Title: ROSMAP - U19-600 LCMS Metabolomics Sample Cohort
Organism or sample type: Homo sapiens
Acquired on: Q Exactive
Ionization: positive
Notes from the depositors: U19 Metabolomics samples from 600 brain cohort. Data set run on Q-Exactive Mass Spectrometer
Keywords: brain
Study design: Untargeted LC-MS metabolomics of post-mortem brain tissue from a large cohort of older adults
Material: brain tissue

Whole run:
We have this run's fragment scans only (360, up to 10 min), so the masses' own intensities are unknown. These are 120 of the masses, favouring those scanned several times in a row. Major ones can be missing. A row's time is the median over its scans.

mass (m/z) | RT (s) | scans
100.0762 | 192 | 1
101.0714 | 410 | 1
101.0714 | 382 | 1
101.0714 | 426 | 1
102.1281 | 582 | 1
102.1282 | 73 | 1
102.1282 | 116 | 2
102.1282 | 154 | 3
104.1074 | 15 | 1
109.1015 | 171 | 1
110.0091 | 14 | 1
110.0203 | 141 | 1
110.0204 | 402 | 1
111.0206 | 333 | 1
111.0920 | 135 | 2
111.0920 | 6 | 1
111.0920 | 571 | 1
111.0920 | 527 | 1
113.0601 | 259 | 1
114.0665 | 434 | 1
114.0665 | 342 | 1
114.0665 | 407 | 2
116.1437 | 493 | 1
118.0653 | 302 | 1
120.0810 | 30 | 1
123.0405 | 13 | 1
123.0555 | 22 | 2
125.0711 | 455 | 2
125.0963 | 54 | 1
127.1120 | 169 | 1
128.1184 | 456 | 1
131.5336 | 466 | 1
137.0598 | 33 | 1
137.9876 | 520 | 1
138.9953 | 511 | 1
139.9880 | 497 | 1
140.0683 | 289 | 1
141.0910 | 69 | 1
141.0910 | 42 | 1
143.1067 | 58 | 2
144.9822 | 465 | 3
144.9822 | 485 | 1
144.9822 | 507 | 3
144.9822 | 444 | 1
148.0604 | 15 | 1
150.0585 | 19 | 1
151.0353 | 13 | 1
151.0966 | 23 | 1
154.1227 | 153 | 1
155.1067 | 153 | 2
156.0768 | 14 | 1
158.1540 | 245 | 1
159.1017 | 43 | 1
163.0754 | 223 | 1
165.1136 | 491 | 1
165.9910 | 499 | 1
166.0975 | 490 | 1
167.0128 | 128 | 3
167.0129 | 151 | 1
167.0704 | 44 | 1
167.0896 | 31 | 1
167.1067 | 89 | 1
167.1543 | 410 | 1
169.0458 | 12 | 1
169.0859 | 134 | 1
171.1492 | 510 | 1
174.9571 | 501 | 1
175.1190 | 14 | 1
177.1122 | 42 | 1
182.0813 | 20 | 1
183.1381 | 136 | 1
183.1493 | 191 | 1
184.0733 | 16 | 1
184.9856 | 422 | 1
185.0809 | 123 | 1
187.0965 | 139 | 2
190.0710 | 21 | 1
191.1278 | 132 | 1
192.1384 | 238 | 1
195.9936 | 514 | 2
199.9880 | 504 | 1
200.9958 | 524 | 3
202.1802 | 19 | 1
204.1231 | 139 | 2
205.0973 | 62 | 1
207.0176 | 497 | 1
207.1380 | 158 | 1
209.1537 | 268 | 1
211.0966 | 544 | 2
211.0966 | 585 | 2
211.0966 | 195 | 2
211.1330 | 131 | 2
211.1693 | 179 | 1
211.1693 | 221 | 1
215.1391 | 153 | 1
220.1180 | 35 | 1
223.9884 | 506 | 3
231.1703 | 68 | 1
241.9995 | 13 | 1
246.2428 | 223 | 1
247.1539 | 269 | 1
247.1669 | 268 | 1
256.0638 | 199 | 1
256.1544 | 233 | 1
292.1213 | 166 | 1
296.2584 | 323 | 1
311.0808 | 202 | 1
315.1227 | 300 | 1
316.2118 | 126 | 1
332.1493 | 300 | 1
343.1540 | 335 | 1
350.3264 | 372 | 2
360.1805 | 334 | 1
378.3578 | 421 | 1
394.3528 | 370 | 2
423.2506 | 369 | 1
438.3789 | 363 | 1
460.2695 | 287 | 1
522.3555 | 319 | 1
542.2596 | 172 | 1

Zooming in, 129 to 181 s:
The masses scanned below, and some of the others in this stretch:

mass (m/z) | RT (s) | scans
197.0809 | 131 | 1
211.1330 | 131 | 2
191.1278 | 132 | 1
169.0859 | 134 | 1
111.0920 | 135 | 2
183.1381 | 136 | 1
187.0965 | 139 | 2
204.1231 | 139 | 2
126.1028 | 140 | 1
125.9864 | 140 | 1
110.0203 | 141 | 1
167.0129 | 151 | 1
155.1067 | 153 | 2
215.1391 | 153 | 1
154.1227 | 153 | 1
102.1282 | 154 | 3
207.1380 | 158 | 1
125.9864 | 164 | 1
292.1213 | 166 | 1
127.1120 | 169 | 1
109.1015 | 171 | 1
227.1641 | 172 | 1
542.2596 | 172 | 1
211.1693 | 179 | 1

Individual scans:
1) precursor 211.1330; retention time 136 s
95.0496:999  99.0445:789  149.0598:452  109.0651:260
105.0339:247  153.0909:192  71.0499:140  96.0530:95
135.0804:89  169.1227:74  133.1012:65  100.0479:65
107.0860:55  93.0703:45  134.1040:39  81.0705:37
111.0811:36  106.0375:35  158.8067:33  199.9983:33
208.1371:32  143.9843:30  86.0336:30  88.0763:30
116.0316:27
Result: C12H19O3+; most likely C12H18O3 as [M+H]+. No structure assigned. Confidence 0.86.
Assigned peaks:
  71.0499 = C4H7O+
  93.0703 = C7H9+
  95.0496 = C6H7O+
  99.0445 = C5H7O2+
  105.0339 = C7H5O+
  107.0860 = C8H11+
  109.0651 = C7H9O+
  133.1012 = C10H13+ (loss of C2H6O3)
  135.0804 = C9H11O+ (loss of C3H8O2)
  149.0598 = C9H9O2+
  153.0909 = C9H13O2+ (loss of C3H6O)
  169.1227 = C10H17O2+ (loss of C2H2O)

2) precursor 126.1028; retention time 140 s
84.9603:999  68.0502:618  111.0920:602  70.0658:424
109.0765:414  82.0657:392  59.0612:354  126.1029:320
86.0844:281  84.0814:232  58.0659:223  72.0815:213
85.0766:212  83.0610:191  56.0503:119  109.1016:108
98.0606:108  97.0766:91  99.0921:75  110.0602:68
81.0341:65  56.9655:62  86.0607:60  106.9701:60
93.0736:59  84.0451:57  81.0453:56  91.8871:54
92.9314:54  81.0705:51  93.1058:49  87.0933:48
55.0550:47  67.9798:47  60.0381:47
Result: C6H12N3+; most likely C6H11N3 as [M+H]+. No structure assigned. Confidence 0.76.
Assigned peaks:
  55.0550 = C4H7+ (loss of C2H5N3)
  56.0503 = C3H6N+ (loss of C3H6N2)
  58.0659 = C3H8N+ (loss of C3H4N2)
  59.0612 = C2H7N2+ (loss of C4H5N)
  68.0502 = C4H6N+ (loss of C2H6N2)
  70.0658 = C4H8N+ (loss of C2H4N2)
  72.0815 = C4H10N+ (loss of C2H2N2)
  81.0453 = C4H5N2+ (loss of C2H7N)
  82.0657 = C5H8N+ (loss of CH4N2)
  83.0610 = C4H7N2+ (loss of C2H5N)
  84.0814 = C5H10N+ (loss of CH2N2)
  85.0766 = C4H9N2+ (loss of C2H3N)
  97.0766 = C5H9N2+ (loss of CH3N)
  99.0921 = C5H11N2+ (loss of HCN)
  109.0765 = C6H9N2+ (loss of NH3)
  126.1029 = C6H12N3+ precursor

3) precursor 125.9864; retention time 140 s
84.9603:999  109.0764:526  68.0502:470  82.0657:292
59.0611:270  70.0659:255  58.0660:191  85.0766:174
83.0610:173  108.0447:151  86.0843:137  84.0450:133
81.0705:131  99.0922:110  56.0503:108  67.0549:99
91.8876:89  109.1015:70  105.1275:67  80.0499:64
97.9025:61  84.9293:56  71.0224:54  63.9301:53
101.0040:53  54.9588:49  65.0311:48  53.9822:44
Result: Probably not a sample metabolite as such: calcium adduct ion, CaC3H4NO2+. This scan alone may not settle the call. Confidence 0.77.

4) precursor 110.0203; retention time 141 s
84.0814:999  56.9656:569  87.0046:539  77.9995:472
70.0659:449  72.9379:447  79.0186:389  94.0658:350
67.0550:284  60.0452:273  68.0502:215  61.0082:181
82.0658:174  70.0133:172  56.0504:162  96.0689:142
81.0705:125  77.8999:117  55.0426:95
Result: Likely inorganic or metal-containing ion. This scan alone may not settle the call. Confidence 0.89.

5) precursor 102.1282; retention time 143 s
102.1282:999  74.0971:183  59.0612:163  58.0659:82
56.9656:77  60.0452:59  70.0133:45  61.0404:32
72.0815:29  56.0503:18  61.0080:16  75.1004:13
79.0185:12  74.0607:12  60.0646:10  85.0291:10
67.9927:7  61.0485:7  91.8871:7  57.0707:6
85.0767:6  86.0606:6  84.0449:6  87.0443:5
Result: Tentatively Triethylamine, CCN(CC)CC (C6H15N, [M+H]+).

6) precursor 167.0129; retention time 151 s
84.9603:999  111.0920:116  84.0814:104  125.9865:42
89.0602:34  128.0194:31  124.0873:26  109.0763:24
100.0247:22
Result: Likely inorganic or metal-containing ion. Confidence 0.80.

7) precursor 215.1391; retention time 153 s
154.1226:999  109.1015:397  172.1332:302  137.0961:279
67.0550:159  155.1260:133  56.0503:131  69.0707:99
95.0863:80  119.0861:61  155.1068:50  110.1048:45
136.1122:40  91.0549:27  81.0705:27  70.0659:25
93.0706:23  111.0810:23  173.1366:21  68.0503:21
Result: [M+H]+ of C10H18N2O3, probably Dethiobiotin, CC1NC(=O)NC1CCCCCC(=O)O. Confidence 0.78.
Assigned peaks:
  56.0503 = C3H6N+
  67.0550 = C5H7+
  69.0707 = C5H9+
  95.0863 = C7H11+
  109.1015 = C8H13+
  119.0861 = C9H11+
  137.0961 = C9H13O+ (loss of CH6N2O2)
  154.1226 = C9H16NO+ (loss of CH3NO2)
  155.1068 = C9H15O2+ (loss of CH4N2O)
  172.1332 = C9H18NO2+ (loss of HNCO)
Candidates for C10H18N2O3 [M+H]+, with the chance of each:
  Dethiobiotin, CC1NC(=O)NC1CCCCCC(=O)O (0.78)
  other (0.22)

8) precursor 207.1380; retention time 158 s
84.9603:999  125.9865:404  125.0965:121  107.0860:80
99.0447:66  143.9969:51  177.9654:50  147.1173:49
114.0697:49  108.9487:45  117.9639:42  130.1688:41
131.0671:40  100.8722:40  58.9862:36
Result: Ion formula C13H19O2+; adduct and structure open. This scan alone may not settle the call. Much of the strong signal is not assigned to this ion.

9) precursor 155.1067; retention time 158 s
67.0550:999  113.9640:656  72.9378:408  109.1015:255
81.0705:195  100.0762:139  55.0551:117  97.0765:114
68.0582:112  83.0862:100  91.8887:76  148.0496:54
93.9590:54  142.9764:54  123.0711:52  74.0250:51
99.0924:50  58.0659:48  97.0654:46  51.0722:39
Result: C9H15O2+; most likely C9H14O2 as [M+H]+. No structure assigned. This scan alone may not settle the call. Confidence 0.74.
Assigned peaks:
  55.0551 = C4H7+
  67.0550 = C5H7+ (loss of C4H8O2)
  81.0705 = C6H9+ (loss of C3H6O2)
  83.0862 = C6H11+ (loss of C3H4O2)
  97.0654 = C6H9O+ (loss of C3H6O)
  109.1015 = C8H13+ (loss of CH2O2)
Candidates for C9H14O2 [M+H]+, with the chance of each:
  5-pentyl-3H-furan-2-one, CCCCCC1=CCC(=O)O1 (0.26)
  other (0.74)

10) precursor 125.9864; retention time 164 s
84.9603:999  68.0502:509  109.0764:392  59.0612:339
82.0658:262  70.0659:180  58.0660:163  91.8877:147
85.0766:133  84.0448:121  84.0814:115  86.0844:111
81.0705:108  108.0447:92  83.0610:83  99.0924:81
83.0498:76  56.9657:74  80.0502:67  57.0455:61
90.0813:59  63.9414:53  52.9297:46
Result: No confident formula. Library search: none.

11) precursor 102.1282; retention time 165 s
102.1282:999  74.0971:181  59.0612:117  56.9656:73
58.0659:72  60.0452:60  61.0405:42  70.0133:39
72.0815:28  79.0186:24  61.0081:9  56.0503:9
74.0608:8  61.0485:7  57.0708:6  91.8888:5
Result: [M+H]+ of C6H15N, probably Triethylamine, CCN(CC)CC.

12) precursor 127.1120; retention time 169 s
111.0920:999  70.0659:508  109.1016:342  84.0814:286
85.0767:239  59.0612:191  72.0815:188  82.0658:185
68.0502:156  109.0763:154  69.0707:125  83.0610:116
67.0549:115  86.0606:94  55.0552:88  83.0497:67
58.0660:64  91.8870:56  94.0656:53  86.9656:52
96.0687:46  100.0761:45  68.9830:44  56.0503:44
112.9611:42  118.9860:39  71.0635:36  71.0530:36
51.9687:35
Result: Losses from the precursor: H2O to 109.1016. Fragments with one fitting formula: 111.0920 C6H11N2+, 109.1016 C8H13+, 85.0767 C4H9N2+, 84.0814 C5H10N+, 83.0610 C4H7N2+, 83.0497 C5H7O+, 82.0658 C5H8N+. No confident formula. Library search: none.

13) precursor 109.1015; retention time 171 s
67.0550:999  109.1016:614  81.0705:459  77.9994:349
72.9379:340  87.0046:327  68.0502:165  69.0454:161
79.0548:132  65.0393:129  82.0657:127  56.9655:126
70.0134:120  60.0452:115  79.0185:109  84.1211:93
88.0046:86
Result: Ion formula C8H13+; adduct and structure open. Possibly formed in the source.

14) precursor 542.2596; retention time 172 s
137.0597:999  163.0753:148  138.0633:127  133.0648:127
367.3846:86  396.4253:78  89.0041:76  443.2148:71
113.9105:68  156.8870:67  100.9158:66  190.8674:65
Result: C26H40NO11+; most likely C26H36O11 as [M+NH4]+. No structure assigned. This scan alone may not settle the call. Confidence 0.80.
Assigned peaks:
  133.0648 = C9H9O+
  137.0597 = C8H9O2+
  163.0753 = C10H11O2+

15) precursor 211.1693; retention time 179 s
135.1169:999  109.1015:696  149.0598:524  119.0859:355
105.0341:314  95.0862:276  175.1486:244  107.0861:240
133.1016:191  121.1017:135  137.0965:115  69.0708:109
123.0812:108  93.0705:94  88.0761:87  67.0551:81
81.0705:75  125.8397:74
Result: C13H23O2+; most likely C13H22O2 as [M+H]+. No structure assigned. Confidence 0.79.
Assigned peaks:
  67.0551 = C5H7+
  69.0708 = C5H9+
  81.0705 = C6H9+
  93.0705 = C7H9+
  95.0862 = C7H11+
  107.0861 = C8H11+
  109.1015 = C8H13+
  121.1017 = C9H13+ (loss of C4H10O2)
  123.0812 = C8H11O+ (loss of C5H12O)
  133.1016 = C10H13+
  135.1169 = C10H15+ (loss of C3H8O2)
  137.0965 = C9H13O+ (loss of C4H10O)
  175.1486 = C13H19+ (loss of 2 H2O)

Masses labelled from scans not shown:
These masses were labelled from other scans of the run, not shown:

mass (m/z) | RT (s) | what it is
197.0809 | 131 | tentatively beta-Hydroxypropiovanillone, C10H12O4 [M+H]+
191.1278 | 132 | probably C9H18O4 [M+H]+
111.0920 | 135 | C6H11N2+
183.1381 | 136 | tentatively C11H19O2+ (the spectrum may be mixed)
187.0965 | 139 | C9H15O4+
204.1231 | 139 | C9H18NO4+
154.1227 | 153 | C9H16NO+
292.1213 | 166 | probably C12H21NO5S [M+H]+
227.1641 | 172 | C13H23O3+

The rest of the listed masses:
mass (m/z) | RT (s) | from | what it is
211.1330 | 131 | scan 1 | probably C12H18O3 [M+H]+
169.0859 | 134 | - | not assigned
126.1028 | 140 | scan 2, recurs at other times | probably C6H11N3 [M+H]+ (perhaps background, or a peak's tail)
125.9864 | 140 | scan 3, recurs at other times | probably a calcium adduct ion (perhaps background, or a peak's tail)
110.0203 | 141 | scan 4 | probably an inorganic or metal-containing ion
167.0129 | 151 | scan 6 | probably an inorganic or metal-containing ion
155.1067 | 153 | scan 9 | probably C9H14O2 [M+H]+
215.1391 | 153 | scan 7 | likely Dethiobiotin, C10H18N2O3 [M+H]+
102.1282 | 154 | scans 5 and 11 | likely Triethylamine, C6H15N [M+H]+, usually a lab contaminant
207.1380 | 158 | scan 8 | probably C13H19O2+ (the spectrum may be mixed)
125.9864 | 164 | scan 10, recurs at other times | not assigned (perhaps background, or a peak's tail)
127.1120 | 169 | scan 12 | not assigned
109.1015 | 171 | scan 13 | probably C8H13+
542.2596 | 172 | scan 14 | probably C26H36O11 [M+NH4]+
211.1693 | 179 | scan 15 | probably C13H22O2 [M+H]+